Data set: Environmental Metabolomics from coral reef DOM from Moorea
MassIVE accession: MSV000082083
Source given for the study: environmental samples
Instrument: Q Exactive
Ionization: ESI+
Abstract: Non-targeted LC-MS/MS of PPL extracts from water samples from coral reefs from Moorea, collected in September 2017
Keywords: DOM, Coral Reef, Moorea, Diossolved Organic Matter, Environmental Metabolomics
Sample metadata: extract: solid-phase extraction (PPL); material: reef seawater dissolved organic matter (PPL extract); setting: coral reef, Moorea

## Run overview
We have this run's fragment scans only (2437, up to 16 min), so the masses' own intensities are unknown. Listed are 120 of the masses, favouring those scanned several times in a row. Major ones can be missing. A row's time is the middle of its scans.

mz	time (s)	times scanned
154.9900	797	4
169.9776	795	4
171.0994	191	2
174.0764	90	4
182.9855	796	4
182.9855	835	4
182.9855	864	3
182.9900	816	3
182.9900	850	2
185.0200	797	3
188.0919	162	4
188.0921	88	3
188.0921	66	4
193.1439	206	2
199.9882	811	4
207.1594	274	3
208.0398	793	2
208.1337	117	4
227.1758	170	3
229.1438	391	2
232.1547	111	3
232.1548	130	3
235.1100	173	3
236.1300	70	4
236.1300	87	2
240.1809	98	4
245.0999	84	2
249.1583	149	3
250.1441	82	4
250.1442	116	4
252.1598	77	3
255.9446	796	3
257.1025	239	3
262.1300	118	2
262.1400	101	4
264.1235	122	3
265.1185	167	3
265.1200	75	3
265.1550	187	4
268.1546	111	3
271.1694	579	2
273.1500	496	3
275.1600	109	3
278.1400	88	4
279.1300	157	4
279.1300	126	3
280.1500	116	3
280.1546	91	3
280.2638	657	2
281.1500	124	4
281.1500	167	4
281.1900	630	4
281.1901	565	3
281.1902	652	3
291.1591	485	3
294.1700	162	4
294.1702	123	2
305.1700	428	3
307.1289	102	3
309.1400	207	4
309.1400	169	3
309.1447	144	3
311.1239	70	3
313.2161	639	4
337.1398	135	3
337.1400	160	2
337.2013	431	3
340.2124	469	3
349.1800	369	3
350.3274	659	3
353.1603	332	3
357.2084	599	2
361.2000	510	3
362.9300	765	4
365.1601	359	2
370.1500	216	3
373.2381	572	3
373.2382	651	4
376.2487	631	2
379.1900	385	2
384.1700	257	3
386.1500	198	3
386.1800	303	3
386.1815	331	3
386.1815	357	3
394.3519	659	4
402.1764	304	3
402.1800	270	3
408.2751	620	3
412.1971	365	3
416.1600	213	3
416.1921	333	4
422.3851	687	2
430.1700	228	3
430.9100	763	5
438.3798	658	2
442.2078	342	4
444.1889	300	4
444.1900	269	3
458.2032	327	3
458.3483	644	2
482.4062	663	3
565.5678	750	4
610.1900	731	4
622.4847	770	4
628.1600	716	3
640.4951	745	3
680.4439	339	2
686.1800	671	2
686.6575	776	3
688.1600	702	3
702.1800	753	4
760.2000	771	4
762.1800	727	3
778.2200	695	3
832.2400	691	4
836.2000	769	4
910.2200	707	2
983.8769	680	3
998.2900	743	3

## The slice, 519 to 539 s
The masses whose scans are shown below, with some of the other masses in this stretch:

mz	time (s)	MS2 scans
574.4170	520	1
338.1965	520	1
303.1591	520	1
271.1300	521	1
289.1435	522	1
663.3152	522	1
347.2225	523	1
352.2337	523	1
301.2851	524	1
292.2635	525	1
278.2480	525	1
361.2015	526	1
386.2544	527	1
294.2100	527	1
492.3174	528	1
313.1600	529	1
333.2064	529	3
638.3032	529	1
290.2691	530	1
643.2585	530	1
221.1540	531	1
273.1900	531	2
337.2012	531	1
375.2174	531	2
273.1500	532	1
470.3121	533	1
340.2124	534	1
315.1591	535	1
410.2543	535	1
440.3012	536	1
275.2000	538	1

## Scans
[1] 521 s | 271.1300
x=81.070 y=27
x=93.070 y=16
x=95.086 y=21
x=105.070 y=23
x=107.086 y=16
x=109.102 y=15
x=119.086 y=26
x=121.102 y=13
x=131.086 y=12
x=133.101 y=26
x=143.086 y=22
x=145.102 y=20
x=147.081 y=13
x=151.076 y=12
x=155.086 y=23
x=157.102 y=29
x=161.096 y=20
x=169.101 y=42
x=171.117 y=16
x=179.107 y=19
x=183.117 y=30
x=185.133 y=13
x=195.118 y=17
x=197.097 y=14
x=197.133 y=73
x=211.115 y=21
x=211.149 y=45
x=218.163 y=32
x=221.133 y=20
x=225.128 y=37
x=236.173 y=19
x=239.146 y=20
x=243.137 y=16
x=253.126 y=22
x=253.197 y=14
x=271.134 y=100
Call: By mass alone: 171.117 C13H15+, 157.102 C12H13+, 151.076 C9H11O2+, 143.086 C11H11+, 133.101 C10H13+, 131.086 C10H11+, 121.102 C9H13+, 119.086 C9H11+, 109.102 C8H13+, 107.086 C8H11+, 105.070 C8H9+, 95.086 C7H11+, 93.070 C7H9+, 81.070 C6H9+. No confident formula. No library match.

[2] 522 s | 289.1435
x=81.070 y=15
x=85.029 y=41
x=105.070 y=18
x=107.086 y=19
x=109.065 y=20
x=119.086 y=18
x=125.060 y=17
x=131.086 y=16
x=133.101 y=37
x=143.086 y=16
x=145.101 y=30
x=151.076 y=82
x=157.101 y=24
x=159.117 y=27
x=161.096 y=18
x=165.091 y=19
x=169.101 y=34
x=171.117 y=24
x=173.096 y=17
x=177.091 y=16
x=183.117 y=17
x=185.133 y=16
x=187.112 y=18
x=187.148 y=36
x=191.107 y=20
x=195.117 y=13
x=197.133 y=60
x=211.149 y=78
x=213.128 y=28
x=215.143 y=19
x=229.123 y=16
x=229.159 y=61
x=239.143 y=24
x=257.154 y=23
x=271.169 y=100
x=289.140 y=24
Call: The ion is C17H21O4+. Estimated probability 0.99.
Annotated peaks:
229.123 = C15H17O2+
215.143 = C15H19O+
213.128 = C15H17O+
211.149 = C16H19+
197.133 = C15H17+
195.117 = C15H15+
191.107 = C12H15O2+
187.148 = C14H19+
187.112 = C13H15O+
185.133 = C14H17+
183.117 = C14H15+
177.091 = C11H13O2+
173.096 = C12H13O+
171.117 = C13H15+
169.101 = C13H13+
165.091 = C10H13O2+
161.096 = C11H13O+
159.117 = C12H15+
157.101 = C12H13+
151.076 = C9H11O2+
143.086 = C11H11+
133.101 = C10H13+
131.086 = C10H11+
125.060 = C7H9O2+
119.086 = C9H11+
109.065 = C7H9O+
107.086 = C8H11+
105.070 = C8H9+
85.029 = C4H5O2+
81.070 = C6H9+

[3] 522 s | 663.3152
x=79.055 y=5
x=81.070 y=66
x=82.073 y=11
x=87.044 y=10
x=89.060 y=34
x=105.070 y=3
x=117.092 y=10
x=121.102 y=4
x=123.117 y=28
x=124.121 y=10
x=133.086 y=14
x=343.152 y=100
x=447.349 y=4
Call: By mass alone: 133.086 C6H13O3+, 123.117 C9H15+, 117.092 C6H13O2+, 89.060 C4H9O2+, 87.044 C4H7O2+, 81.070 C6H9+, 79.055 C6H7+. Often a marker: 89.060 (polyethylene glycol unit); isomers are possible. Candidate ion formulas, none certain: C31H52O13P+, score 0.23; C36H48NaO10+, score 0.22. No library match.

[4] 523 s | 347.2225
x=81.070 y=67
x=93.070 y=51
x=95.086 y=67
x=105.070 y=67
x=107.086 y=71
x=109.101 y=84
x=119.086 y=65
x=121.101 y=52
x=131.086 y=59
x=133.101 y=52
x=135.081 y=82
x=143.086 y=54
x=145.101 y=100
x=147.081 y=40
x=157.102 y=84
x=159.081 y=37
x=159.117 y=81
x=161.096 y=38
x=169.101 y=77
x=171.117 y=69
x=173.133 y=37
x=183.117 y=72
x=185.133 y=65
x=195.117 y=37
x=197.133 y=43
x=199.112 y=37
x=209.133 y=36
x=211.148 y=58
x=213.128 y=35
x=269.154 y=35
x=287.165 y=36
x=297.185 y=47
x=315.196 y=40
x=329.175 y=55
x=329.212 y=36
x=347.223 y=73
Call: Ion C21H31O4+, likely [M+H]+ of C21H30O4; structure open. Estimated probability 0.71.
Annotated peaks:
347.223 = precursor
329.212 = C21H29O3+
315.196 = C20H27O3+
297.185 = C20H25O2+
287.165 = C18H23O3+
269.154 = C18H21O2+
213.128 = C15H17O+
211.148 = C16H19+
199.112 = C14H15O+
197.133 = C15H17+
185.133 = C14H17+
183.117 = C14H15+
173.133 = C13H17+
171.117 = C13H15+
169.101 = C13H13+
161.096 = C11H13O+
159.117 = C12H15+
159.081 = C11H11O+
157.102 = C12H13+
147.081 = C10H11O+
143.086 = C11H11+
135.081 = C9H11O+
133.101 = C10H13+
131.086 = C10H11+
121.101 = C9H13+
119.086 = C9H11+
109.101 = C8H13+
107.086 = C8H11+
105.070 = C8H9+
95.086 = C7H11+
93.070 = C7H9+
81.070 = C6H9+
Ranked candidates for C21H30O4 [M+H]+:
C=C1C(=O)C23CCC1CC2C12CCCC(C)(COC1OC)C2CC3O 0.08
C=C1CC23CCC(C(=C)C)C(C)(CCC(=O)OC)C2CC1C(O)C3=O 0.03
not listed 0.89

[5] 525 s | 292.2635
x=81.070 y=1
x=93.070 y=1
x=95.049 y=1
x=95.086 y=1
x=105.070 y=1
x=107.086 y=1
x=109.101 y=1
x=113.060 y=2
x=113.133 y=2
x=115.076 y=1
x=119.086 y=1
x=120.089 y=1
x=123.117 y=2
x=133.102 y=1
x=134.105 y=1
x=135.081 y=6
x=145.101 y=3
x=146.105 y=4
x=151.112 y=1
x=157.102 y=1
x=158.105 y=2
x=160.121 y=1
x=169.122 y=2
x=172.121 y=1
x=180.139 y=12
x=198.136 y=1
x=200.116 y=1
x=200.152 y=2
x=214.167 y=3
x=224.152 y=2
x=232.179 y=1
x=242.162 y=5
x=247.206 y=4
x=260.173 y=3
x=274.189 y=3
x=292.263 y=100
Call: Ion C19H34NO+, likely [M+H]+ of C19H33NO; structure open. Estimated probability 0.84.
Annotated peaks:
292.263 = precursor
247.206 = C17H27O+
180.139 = C11H18NO+
157.102 = C12H13+
151.112 = C10H15O+
135.081 = C9H11O+
133.102 = C10H13+
123.117 = C9H15+
119.086 = C9H11+
113.133 = C8H17+
109.101 = C8H13+
107.086 = C8H11+
105.070 = C8H9+
95.086 = C7H11+
95.049 = C6H7O+
93.070 = C7H9+
81.070 = C6H9+

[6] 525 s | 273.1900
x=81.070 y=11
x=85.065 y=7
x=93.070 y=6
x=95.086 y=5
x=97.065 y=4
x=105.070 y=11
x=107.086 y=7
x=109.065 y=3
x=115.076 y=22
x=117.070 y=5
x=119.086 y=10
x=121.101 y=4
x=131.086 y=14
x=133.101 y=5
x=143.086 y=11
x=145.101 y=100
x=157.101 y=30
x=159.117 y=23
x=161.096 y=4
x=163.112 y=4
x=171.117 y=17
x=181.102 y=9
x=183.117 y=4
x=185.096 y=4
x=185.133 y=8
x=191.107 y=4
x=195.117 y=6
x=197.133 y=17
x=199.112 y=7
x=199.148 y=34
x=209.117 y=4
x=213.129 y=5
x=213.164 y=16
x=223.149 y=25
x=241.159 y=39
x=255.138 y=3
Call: By mass alone: 115.076 C6H11O2+, 85.065 C5H9O+, 81.070 C6H9+. No confident formula. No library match.

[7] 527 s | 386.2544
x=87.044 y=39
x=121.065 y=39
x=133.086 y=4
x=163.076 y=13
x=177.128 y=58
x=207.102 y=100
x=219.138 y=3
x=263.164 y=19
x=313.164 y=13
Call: [M+NH4]+ of C20H32O6, probably Cc1cc(CCC(=O)OCCOCCOCCO)cc(C(C)(C)C)c1O. Estimated probability 0.80. Class: Benzene and substituted derivatives.
Annotated peaks:
313.164 = C16H25O6+ (*c1cc(CCC(=O)OCCOCCOCCO)cc(C)c1O)
207.102 = C12H15O3+
177.128 = C12H17O+ (*Cc1cc(C)c(O)c(C(C)(C)C)c1)
163.076 = C10H11O2+
121.065 = C8H9O+
87.044 = C4H7O2+
Ranked candidates for C20H32O6 [M+NH4]+:
Cc1cc(CCC(=O)OCCOCCOCCO)cc(C(C)(C)C)c1O 0.80
not listed 0.20

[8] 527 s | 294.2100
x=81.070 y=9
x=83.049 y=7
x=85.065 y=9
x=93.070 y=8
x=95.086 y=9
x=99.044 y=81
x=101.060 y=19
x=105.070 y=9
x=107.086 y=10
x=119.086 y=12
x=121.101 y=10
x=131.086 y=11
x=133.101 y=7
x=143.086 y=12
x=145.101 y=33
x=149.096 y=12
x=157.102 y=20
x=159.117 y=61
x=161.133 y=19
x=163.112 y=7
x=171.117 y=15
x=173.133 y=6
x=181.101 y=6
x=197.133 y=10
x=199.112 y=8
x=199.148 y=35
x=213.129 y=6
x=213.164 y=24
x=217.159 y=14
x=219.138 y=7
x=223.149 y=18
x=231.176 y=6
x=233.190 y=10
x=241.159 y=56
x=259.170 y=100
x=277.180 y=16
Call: By mass alone: 93.070 C7H9+, 85.065 C5H9O+, 83.049 C5H7O+, 81.070 C6H9+. No confident formula. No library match.

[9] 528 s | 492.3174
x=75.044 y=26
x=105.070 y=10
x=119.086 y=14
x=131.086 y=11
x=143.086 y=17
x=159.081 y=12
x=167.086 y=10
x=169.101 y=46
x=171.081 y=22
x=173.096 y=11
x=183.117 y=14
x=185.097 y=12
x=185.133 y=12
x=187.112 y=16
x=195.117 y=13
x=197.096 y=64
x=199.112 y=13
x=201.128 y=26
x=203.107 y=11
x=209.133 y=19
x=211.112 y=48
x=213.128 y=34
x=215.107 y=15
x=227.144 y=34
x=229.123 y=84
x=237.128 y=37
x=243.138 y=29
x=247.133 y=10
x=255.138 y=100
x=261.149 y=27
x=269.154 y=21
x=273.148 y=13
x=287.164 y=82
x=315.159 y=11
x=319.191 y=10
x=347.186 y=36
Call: Candidate ion formulas, none certain: C24H46NO9+, score 0.63. Top candidate: [M+NH4]+ of C24H42O9. Under C24H46NO9+: assigned product ions: 269.154 C18H21O2+, 261.149 C16H21O3+, 255.138 C17H19O2+, 247.133 C15H19O3+, 243.138 C16H19O2+, 237.128 C17H17O+, 229.123 C15H17O2+, 227.144 C16H19O+, 215.107 C14H15O2+, 213.128 C15H17O+, 211.112 C15H15O+, 209.133 C16H17+, 203.107 C13H15O2+, 201.128 C14H17O+, 199.112 C14H15O+, 197.096 C14H13O+, 195.117 C15H15+, 187.112 C13H15O+, 185.133 C14H17+, 185.097 C13H13O+, 183.117 C14H15+, 173.096 C12H13O+, 171.081 C12H11O+, 169.101 C13H13+, 167.086 C13H11+, 159.081 C11H11O+, 143.086 C11H11+, 131.086 C10H11+, 119.086 C9H11+, 105.070 C8H9+, 75.044 C3H7O2+. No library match.

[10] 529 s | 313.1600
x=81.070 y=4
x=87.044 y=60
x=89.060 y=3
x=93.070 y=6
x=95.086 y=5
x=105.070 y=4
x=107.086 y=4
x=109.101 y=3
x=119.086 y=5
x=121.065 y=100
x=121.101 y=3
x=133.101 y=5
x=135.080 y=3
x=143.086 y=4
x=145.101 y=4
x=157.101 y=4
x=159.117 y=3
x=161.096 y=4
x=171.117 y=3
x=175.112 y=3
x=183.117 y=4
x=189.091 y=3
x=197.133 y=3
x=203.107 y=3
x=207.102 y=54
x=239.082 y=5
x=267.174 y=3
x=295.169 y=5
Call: By mass alone: 121.065 C8H9O+, 93.070 C7H9+, 87.044 C4H7O2+. No confident formula. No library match.

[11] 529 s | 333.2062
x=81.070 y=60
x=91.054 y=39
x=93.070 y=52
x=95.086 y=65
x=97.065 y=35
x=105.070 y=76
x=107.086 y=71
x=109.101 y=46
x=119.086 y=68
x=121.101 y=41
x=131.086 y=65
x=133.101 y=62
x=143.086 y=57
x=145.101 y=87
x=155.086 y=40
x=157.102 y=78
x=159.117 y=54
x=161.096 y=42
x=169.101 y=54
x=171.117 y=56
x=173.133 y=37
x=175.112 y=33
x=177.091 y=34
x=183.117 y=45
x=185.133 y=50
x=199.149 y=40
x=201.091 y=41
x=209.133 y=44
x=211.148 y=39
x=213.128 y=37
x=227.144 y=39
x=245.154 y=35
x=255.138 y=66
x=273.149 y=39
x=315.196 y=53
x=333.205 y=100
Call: Ion C20H29O4+, likely [M+H]+ of C20H28O4; structure open. Estimated probability 0.84.
Annotated peaks:
333.205 = precursor
315.196 = C20H27O3+
273.149 = C17H21O3+
255.138 = C17H19O2+
245.154 = C16H21O2+
227.144 = C16H19O+
213.128 = C15H17O+
211.148 = C16H19+
201.091 = C13H13O2+
199.149 = C15H19+
185.133 = C14H17+
183.117 = C14H15+
177.091 = C11H13O2+
175.112 = C12H15O+
173.133 = C13H17+
171.117 = C13H15+
169.101 = C13H13+
161.096 = C11H13O+
159.117 = C12H15+
157.102 = C12H13+
155.086 = C12H11+
143.086 = C11H11+
133.101 = C10H13+
131.086 = C10H11+
121.101 = C9H13+
119.086 = C9H11+
109.101 = C8H13+
107.086 = C8H11+
105.070 = C8H9+
97.065 = C6H9O+
95.086 = C7H11+
93.070 = C7H9+
91.054 = C7H7+
81.070 = C6H9+

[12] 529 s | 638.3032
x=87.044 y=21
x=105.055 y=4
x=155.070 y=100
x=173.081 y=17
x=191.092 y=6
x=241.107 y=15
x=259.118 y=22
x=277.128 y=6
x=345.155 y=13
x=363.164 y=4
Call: [M+NH4]+ of C28H44O15, probably CC(O)CC(=O)OC(C)CC(=O)OC(C)CC(=O)OC(C)CC(=O)OC(C)CC(=O)OC(C)CC(=O)OC(C)CC(=O)O. Estimated probability 0.75. Class: Carboxylic acids and derivatives.
Annotated peaks:
345.155 = C16H25O8+
277.128 = C12H21O7+
259.118 = C12H19O6+
241.107 = C12H17O5+
191.092 = C8H15O5+
173.081 = C8H13O4+
155.070 = C8H11O3+
105.055 = C4H9O3+
87.044 = C4H7O2+
Ranked candidates for C28H44O15 [M+NH4]+:
CC(O)CC(=O)OC(C)CC(=O)OC(C)CC(=O)OC(C)CC(=O)OC(C)CC(=O)OC(C)CC(=O)OC(C)CC(=O)O 0.75
not listed 0.25

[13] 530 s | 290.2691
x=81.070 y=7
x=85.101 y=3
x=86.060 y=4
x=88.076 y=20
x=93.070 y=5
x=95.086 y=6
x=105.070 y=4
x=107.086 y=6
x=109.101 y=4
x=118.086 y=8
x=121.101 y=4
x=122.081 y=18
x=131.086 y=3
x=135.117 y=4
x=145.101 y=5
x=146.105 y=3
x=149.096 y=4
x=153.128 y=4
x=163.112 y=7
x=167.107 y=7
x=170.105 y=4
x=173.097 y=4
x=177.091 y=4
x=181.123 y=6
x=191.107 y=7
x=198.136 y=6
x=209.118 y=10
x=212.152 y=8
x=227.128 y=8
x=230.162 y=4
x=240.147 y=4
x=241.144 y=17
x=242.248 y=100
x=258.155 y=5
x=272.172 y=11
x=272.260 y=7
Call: Tentative composition C16H36NO3+. Estimated probability 0.85.
Annotated peaks:
242.248 = C15H32NO+
135.117 = C10H15+
122.081 = C4H12NO3+
118.086 = C5H12NO2+
107.086 = C8H11+
95.086 = C7H11+
93.070 = C7H9+
88.076 = C4H10NO+
81.070 = C6H9+
Ranked candidates for C16H32O3 [M+NH4]+:
16-hydroxypalmitic acid, O=C(O)CCCCCCCCCCCCCCCO 0.09
hydroxyhexadecanoate, CCCCCCCCCCCCCCC(O)C(=O)O 0.03
not listed 0.88

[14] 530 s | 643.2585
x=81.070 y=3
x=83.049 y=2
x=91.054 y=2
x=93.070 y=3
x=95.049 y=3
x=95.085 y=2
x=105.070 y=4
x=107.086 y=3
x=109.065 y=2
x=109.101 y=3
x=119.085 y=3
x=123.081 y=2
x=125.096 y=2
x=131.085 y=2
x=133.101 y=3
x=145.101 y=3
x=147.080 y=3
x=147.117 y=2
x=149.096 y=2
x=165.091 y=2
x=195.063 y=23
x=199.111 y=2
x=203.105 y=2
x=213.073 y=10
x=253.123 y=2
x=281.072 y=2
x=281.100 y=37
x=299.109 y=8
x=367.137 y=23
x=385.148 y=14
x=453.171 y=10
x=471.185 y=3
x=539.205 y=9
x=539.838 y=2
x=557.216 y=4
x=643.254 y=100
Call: Elutes with scan 12, and the two masses fit one molecule, C28H44O15, as [M+NH4]+ there and [M+Na]+ here. Going by this scan only: By mass alone: 133.101 C10H13+, 131.085 C10H11+, 125.096 C8H13O+, 119.085 C9H11+, 109.101 C8H13+, 109.065 C7H9O+, 107.086 C8H11+, 105.070 C8H9+, 95.085 C7H11+, 95.049 C6H7O+, 93.070 C7H9+, 81.070 C6H9+. No confident formula. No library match.

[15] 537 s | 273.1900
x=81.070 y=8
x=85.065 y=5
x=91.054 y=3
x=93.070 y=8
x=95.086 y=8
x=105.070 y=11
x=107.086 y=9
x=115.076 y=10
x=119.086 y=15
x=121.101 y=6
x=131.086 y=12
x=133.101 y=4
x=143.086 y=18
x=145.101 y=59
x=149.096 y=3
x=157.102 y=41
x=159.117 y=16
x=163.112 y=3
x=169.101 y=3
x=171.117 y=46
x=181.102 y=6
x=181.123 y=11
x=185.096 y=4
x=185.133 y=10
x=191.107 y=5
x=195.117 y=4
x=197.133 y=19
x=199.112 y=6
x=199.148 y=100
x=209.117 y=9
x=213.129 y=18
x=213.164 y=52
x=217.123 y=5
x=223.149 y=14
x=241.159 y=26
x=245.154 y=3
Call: By mass alone: 115.076 C6H11O2+, 95.086 C7H11+, 85.065 C5H9O+, 81.070 C6H9+. No confident formula. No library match.

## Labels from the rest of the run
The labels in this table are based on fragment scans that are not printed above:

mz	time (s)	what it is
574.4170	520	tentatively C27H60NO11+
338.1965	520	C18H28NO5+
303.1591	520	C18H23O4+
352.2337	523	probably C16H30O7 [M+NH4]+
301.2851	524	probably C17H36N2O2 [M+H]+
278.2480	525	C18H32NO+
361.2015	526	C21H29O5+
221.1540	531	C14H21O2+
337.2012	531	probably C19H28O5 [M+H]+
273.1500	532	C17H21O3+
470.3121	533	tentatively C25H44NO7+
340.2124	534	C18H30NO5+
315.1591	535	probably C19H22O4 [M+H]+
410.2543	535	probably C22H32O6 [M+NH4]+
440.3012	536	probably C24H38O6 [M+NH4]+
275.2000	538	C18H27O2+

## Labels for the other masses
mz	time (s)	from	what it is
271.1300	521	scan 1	unknown
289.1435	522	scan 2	C17H21O4+
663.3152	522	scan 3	unknown
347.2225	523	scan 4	probably C21H30O4 [M+H]+
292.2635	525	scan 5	probably C19H33NO [M+H]+
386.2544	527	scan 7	likely Cc1cc(CCC(=O)OCCOCCOCCO)cc(C(C)(C)C)c1O, C20H32O6 [M+NH4]+, usually a lab contaminant
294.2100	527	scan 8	unknown
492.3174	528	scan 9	unknown
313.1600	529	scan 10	unknown
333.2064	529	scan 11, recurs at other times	probably C20H28O4 [M+H]+ (perhaps background, or a peak's tail)
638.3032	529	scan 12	likely CC(O)CC(=O)OC(C)CC(=O)OC(C)CC(=O)OC(C)CC(=O)OC(C)CC(=O)OC(C)CC(=O)OC(C)CC(=O)O, C28H44O15 [M+NH4]+, usually a lab contaminant
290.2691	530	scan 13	tentatively C16H36NO3+
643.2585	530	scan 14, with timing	probably [M+Na]+ of the molecule that gives 638.3032 (C28H44O15), usually a lab contaminant
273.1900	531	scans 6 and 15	unknown
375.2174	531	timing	probably [M+H-H2O]+ of the molecule that gives 410.2543 (C22H32O6)

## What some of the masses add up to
- At 529 s, 2 masses probably come from one molecule, likely CC(O)CC(=O)OC(C)CC(=O)OC(C)CC(=O)OC(C)CC(=O)OC(C)CC(=O)OC(C)CC(=O)OC(C)CC(=O)O (C28H44O15), usually a lab contaminant: 638.3032 [M+NH4]+ and 643.2585 [M+Na]+.
- At 535 s, 2 masses probably come from one molecule, C22H32O6: 410.2543 [M+NH4]+ and 375.2174 [M+H-H2O]+.